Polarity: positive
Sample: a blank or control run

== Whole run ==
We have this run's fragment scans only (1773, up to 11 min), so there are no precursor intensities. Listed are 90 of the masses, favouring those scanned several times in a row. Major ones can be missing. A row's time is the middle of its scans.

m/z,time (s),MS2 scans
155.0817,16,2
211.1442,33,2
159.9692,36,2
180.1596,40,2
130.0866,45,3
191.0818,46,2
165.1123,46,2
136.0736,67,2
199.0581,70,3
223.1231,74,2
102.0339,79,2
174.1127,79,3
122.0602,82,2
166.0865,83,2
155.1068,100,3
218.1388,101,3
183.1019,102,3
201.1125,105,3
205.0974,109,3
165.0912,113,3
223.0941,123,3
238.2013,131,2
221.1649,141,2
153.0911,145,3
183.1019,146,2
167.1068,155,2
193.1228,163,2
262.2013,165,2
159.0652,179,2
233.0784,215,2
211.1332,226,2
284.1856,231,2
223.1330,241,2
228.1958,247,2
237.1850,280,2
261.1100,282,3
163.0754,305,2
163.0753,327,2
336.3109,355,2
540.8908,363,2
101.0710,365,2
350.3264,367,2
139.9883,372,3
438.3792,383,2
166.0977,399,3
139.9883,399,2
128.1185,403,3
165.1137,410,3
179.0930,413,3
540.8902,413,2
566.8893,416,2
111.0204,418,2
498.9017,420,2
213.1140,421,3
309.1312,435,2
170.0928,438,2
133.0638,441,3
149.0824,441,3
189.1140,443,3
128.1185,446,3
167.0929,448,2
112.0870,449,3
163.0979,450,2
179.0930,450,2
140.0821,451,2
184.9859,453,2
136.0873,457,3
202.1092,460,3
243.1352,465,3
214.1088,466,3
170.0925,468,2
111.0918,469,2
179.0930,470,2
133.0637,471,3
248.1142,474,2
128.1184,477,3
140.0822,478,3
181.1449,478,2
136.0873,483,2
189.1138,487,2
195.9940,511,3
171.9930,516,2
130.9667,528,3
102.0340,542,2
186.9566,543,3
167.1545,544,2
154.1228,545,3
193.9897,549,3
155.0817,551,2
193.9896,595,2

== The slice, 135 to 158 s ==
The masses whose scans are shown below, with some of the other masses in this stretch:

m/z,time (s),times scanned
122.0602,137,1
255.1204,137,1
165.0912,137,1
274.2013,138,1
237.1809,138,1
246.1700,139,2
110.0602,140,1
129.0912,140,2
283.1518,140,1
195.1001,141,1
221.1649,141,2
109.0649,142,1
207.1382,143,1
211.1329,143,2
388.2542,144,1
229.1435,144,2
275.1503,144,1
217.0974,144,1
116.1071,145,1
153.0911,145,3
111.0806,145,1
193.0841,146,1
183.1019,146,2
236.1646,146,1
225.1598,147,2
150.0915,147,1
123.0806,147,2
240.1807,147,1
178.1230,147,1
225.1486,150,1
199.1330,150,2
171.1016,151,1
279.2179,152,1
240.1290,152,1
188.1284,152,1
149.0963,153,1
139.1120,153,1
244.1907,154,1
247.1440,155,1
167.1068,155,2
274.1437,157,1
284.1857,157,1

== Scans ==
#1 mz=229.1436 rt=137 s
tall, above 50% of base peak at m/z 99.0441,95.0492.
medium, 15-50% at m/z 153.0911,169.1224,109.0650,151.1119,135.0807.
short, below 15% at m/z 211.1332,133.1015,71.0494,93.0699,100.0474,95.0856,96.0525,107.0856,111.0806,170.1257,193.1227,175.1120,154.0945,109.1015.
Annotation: Ion formula C12H21O4+; adduct and structure open. Confidence 1.00.
Peak formulas, by exact mass:
- 71.0494: C4H7O+
- 93.0699: C7H9+
- 95.0492: C6H7O+
- 95.0856: C7H11+
- 99.0441: C5H7O2+
- 107.0856: C8H11+
- 109.0650: C7H9O+
- 111.0806: C7H11O+
- 133.1015: C10H13+
- 135.0807: C9H11O+
- 151.1119: C10H15O+
- 153.0911: C9H13O2+
- 169.1224: C10H17O2+
- 211.1332: C12H19O3+

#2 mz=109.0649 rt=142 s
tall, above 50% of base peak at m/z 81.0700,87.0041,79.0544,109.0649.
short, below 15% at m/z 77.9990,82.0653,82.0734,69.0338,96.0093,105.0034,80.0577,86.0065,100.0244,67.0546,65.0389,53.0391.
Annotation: Ion formula C7H9O+; adduct and structure open. May be an in-source fragment. Confidence 0.97.
Peak formulas, by exact mass:
- 69.0338: C4H5O+
- 79.0544: C6H7+
- 81.0700: C6H9+
- 109.0649: C7H9O+ precursor

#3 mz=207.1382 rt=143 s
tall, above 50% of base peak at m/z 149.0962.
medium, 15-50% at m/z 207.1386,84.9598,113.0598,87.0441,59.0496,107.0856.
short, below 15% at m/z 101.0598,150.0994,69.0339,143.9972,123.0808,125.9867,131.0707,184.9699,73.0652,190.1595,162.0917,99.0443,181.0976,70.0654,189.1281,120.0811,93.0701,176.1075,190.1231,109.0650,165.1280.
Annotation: Ion C13H19O2+, likely [M+H]+ of C13H18O2; structure open. A better scan would help confirm this. Confidence 0.83.
Peak formulas, by exact mass:
- 59.0496: C3H7O+
- 69.0339: C4H5O+
- 73.0652: C4H9O+
- 87.0441: C4H7O2+
- 93.0701: C7H9+
- 99.0443: C5H7O2+
- 101.0598: C5H9O2+
- 107.0856: C8H11+
- 113.0598: C6H9O2+
- 123.0808: C8H11O+
- 149.0962: C10H13O+
- 189.1281: C13H17O+
- 207.1386: C13H19O2+ precursor

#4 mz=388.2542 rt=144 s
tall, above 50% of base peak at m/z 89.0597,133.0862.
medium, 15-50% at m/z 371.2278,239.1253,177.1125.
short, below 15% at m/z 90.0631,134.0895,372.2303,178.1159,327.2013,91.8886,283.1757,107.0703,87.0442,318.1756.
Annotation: [M+NH4]+ of C16H34O9, probably Octaethylene glycol, OCCOCCOCCOCCOCCOCCOCCOCCO. Confidence 0.88. Class: Organooxygen compounds.
Peak formulas, by exact mass:
- 89.0597: C4H9O2+ from *CCOCCO
- 133.0862: C6H13O3+ from *CCOCCOCCO
- 177.1125: C8H17O4+ from *CCOCCOCCOCCO
- 371.2278: C16H35O9+
Ranked candidates for C16H34O9 [M+NH4]+:
- Octaethylene glycol, OCCOCCOCCOCCOCCOCCOCCOCCO 0.88
- not listed 0.12

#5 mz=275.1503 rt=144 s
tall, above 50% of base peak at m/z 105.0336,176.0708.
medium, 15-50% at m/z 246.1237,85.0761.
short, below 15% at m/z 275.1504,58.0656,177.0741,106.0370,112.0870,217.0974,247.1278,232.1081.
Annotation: Tentative formulas, best first: C14H19N4O2+, score 0.86. The first would be C14H18N4O2 as [M+H]+. Under C14H19N4O2+: assigned product ions: 246.1237 C13H16N3O2+, 217.0974 C12H13N2O2+, 176.0708 C10H10NO2+, 112.0870 C5H10N3+, 105.0336 C7H5O+, 85.0761 C4H9N2+, 58.0656 C3H8N+.

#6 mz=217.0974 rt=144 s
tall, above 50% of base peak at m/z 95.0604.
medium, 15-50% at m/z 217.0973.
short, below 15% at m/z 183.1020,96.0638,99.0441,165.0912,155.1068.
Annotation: Best ion formula, uncertain: C12H13N2O2+. Confidence 0.64.
Peak formulas, by exact mass:
- 95.0604: C5H7N2+
- 217.0973: C12H13N2O2+ precursor

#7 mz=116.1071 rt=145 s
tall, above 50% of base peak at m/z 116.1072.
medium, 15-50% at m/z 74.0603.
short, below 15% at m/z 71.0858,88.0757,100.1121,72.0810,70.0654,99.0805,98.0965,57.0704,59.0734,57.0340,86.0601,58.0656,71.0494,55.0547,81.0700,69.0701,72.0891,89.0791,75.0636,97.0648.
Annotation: Ion formula C6H14NO+; adduct and structure open. Confidence 1.00.
Peak formulas, by exact mass:
- 55.0547: C4H7+
- 57.0340: C3H5O+
- 57.0704: C4H9+
- 58.0656: C3H8N+
- 69.0701: C5H9+
- 70.0654: C4H8N+
- 71.0494: C4H7O+
- 71.0858: C5H11+
- 72.0810: C4H10N+
- 74.0603: C3H8NO+
- 81.0700: C6H9+
- 86.0601: C4H8NO+
- 88.0757: C4H10NO+
- 98.0965: C6H12N+
- 99.0805: C6H11O+
- 116.1072: C6H14NO+ precursor

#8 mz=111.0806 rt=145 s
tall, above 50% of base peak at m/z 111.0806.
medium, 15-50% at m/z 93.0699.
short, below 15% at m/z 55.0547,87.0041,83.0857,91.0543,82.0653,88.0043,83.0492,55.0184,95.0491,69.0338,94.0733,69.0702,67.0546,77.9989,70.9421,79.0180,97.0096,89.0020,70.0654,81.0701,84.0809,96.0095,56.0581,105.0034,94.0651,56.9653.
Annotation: Ion C7H11O+, likely [M+H]+ of C7H10O; structure open. Confidence 0.80.
Peak formulas, by exact mass:
- 55.0184: C3H3O+
- 55.0547: C4H7+
- 67.0546: C5H7+
- 69.0338: C4H5O+
- 69.0702: C5H9+
- 81.0701: C6H9+
- 83.0492: C5H7O+
- 83.0857: C6H11+
- 93.0699: C7H9+
- 95.0491: C6H7O+
- 111.0806: C7H11O+ precursor

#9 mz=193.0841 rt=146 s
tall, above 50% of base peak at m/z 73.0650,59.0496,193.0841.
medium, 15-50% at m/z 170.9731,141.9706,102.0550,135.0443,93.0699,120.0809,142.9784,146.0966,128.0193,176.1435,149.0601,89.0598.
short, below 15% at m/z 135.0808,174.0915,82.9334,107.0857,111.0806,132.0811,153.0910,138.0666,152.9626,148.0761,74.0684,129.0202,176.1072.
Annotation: Small ions: 120.0809 C8H10N+, 111.0806 C7H11O+, 107.0857 C8H11+, 93.0699 C7H9+, 89.0598 C4H9O2+, 73.0650 C4H9O+, 59.0496 C3H7O+. Possible markers: 120.0809 (phenylalanine immonium), 89.0598 (polyethylene glycol unit).

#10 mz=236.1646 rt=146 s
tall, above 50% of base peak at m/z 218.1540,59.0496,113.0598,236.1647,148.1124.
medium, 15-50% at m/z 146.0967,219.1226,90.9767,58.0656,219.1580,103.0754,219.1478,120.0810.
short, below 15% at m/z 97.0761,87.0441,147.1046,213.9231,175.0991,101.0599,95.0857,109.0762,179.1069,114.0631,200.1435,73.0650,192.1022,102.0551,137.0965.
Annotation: Ion C14H22NO2+, likely [M+H]+ of C14H21NO2; structure open. Confidence 0.83.
Peak formulas, by exact mass:
- 58.0656: C3H8N+
- 59.0496: C3H7O+
- 73.0650: C4H9O+
- 87.0441: C4H7O2+
- 95.0857: C7H11+
- 101.0599: C5H9O2+
- 102.0551: C4H8NO2+
- 103.0754: C5H11O2+
- 113.0598: C6H9O2+
- 120.0810: C8H10N+
- 137.0965: C9H13O+
- 146.0967: C10H12N+
- 148.1124: C10H14N+
- 179.1069: C11H15O2+
- 192.1022: C11H14NO2+
- 200.1435: C14H18N+
- 218.1540: C14H20NO+
- 236.1647: C14H22NO2+ precursor

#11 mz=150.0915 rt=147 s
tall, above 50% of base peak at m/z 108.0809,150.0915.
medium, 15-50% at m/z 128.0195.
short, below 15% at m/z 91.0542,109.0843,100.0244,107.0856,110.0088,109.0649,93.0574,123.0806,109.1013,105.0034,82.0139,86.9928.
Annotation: Ion C9H12NO+, likely [M+H]+ of C9H11NO; structure open. Confidence 0.98.
Peak formulas, by exact mass:
- 91.0542: C7H7+
- 107.0856: C8H11+
- 108.0809: C7H10N+
- 150.0915: C9H12NO+ precursor
Ranked candidates for C9H11NO [M+H]+:
- 4`-Methylacetanilide, CC(=O)Nc1ccc(C)cc1 0.09
- 2`-Methylacetanilide, CC(=O)Nc1ccccc1C 0.03
- not listed 0.88

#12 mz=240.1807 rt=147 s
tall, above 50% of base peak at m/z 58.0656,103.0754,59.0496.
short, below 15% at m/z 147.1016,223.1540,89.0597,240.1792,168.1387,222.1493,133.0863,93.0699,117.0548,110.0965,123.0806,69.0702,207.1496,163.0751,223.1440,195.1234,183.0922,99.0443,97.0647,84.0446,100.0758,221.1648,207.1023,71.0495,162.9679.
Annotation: Ion formula C10H26NO5+; adduct and structure open. Confidence 0.97. Class: Organooxygen compounds.
Peak formulas, by exact mass:
- 59.0496: C3H7O+
- 89.0597: C4H9O2+
- 93.0699: C7H9+
- 103.0754: C5H11O2+
- 117.0548: C5H9O3+
- 123.0806: C8H11O+
- 147.1016: C7H15O3+
- 168.1387: C10H18NO+
- 223.1540: C10H23O5+
- 240.1792: C10H26NO5+ precursor

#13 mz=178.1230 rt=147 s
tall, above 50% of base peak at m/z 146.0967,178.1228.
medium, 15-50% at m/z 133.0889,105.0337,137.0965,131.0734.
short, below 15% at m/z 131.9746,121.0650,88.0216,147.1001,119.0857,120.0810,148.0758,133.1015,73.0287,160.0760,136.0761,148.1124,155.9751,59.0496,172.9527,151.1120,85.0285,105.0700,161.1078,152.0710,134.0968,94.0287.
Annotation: Ion C11H16NO+, likely [M+H]+ of C11H15NO; structure open. Confidence 0.89.
Peak formulas, by exact mass:
- 59.0496: C3H7O+
- 94.0287: C5H4NO+
- 105.0337: C7H5O+
- 105.0700: C8H9+
- 119.0857: C9H11+
- 120.0810: C8H10N+
- 121.0650: C8H9O+
- 131.0734: C9H9N+•
- 133.0889: C9H11N+•
- 133.1015: C10H13+
- 134.0968: C9H12N+
- 136.0761: C8H10NO+
- 137.0965: C9H13O+
- 146.0967: C10H12N+
- 148.0758: C9H10NO+
- 148.1124: C10H14N+
- 151.1120: C10H15O+
- 178.1228: C11H16NO+ precursor

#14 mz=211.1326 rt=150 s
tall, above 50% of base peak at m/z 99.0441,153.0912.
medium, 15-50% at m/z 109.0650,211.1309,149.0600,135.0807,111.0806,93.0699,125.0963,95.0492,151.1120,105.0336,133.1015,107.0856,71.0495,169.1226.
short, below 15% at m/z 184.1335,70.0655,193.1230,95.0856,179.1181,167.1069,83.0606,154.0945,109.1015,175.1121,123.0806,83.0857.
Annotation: Losses from the precursor: H2O to 193.1230, C2H2O to 169.1226, C2H4O2 to 151.1120. Small ions: 169.1226 C10H17O2+, 151.1120 C10H15O+, 135.0807 C9H11O+, 133.1015 C10H13+, 125.0963 C8H13O+, 123.0806 C8H11O+, 111.0806 C7H11O+, 109.1015 C8H13+, 109.0650 C7H9O+, 107.0856 C8H11+, 99.0441 C5H7O2+, 95.0856 C7H11+, 95.0492 C6H7O+, 93.0699 C7H9+, 83.0857 C6H11+, 71.0495 C4H7O+.

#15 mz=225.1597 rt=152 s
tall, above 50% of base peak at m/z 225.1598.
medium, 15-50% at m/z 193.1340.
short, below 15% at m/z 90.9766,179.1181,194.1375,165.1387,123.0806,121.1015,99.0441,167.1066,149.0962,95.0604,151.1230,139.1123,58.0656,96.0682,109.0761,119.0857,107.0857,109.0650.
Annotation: Ion C12H21N2O2+, likely [M+H]+ of C12H20N2O2; structure open. A better scan would help confirm this. Confidence 0.74.
Peak formulas, by exact mass:
- 123.0806: C8H11O+
- 165.1387: C10H17N2+
- 179.1181: C10H15N2O+
- 193.1340: C11H17N2O+
- 225.1598: C12H21N2O2+ precursor

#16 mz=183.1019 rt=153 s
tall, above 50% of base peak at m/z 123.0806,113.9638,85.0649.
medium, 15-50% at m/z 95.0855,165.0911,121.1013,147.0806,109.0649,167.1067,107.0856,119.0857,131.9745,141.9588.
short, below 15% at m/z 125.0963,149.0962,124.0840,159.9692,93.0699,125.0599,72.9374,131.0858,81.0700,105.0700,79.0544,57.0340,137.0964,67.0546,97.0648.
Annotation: Best ion formula, uncertain: C10H15O3+. Confidence 0.87.
Peak formulas, by exact mass:
- 57.0340: C3H5O+
- 67.0546: C5H7+
- 79.0544: C6H7+
- 81.0700: C6H9+
- 85.0649: C5H9O+
- 93.0699: C7H9+
- 95.0855: C7H11+
- 97.0648: C6H9O+
- 105.0700: C8H9+
- 107.0856: C8H11+
- 109.0649: C7H9O+
- 119.0857: C9H11+
- 121.1013: C9H13+
- 123.0806: C8H11O+
- 125.0599: C7H9O2+
- 125.0963: C8H13O+
- 137.0964: C9H13O+
- 147.0806: C10H11O+
- 165.0911: C10H13O2+

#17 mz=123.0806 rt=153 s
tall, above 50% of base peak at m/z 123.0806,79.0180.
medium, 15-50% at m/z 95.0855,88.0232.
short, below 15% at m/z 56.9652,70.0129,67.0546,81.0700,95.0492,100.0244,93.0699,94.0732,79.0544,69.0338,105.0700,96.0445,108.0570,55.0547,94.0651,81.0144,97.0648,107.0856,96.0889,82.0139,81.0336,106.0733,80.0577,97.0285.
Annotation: Ion C8H11O+, likely [M+H]+ of C8H10O; structure open. Confidence 0.93.
Peak formulas, by exact mass:
- 55.0547: C4H7+
- 67.0546: C5H7+
- 69.0338: C4H5O+
- 79.0180: C5H3O+
- 79.0544: C6H7+
- 81.0700: C6H9+
- 93.0699: C7H9+
- 95.0492: C6H7O+
- 95.0855: C7H11+
- 97.0648: C6H9O+
- 105.0700: C8H9+
- 123.0806: C8H11O+ precursor

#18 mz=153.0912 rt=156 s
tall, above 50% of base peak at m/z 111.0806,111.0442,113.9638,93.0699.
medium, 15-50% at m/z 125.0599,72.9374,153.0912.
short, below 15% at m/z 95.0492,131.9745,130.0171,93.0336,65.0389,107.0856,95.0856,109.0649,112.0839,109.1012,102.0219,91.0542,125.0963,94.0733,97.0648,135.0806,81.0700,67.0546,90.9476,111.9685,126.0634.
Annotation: Ion formula C9H13O2+; adduct and structure open. Confidence 0.99.
Peak formulas, by exact mass:
- 65.0389: C5H5+
- 67.0546: C5H7+
- 81.0700: C6H9+
- 91.0542: C7H7+
- 93.0336: C6H5O+
- 93.0699: C7H9+
- 95.0492: C6H7O+
- 95.0856: C7H11+
- 97.0648: C6H9O+
- 107.0856: C8H11+
- 109.0649: C7H9O+
- 109.1012: C8H13+
- 111.0442: C6H7O2+
- 111.0806: C7H11O+
- 125.0599: C7H9O2+
- 125.0963: C8H13O+
- 135.0806: C9H11O+
- 153.0912: C9H13O2+ precursor

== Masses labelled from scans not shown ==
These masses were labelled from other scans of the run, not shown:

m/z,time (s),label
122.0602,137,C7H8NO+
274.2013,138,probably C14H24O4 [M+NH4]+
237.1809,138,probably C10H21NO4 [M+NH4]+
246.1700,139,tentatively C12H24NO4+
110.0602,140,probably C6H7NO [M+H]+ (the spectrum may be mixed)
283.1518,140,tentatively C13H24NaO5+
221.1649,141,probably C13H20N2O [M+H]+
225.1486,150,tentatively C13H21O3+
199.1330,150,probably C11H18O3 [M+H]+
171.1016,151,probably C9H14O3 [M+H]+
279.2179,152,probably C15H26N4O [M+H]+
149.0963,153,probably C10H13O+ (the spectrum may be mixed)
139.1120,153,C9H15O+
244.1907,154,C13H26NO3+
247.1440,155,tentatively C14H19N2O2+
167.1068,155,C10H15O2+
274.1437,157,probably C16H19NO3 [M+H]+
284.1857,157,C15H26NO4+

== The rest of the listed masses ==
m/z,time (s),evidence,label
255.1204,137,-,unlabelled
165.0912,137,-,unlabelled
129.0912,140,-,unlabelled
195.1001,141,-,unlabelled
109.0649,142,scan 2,probably C7H9O+
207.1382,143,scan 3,probably C13H18O2 [M+H]+
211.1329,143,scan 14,unlabelled
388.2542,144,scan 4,"likely Octaethylene glycol, C16H34O9 [M+NH4]+, usually a lab contaminant"
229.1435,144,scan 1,C12H21O4+
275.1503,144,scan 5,unlabelled
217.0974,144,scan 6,tentatively C12H13N2O2+
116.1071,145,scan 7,C6H14NO+
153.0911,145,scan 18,C9H13O2+
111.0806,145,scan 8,probably C7H10O [M+H]+
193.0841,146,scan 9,unlabelled
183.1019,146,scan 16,tentatively C10H15O3+
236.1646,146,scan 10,probably C14H21NO2 [M+H]+
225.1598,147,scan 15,probably C12H20N2O2 [M+H]+
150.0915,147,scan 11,probably C9H11NO [M+H]+
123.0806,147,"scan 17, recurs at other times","probably C8H10O [M+H]+ (perhaps background, or a peak's tail)"
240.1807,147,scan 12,C10H26NO5+
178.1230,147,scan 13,probably C11H15NO [M+H]+
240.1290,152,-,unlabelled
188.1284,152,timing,probably [M+NH4]+ of the molecule that gives 171.1016 (C9H14O3)

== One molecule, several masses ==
- At 151 s, 2 masses probably come from one molecule, C9H14O3: 171.1016 [M+H]+ and 188.1284 [M+NH4]+.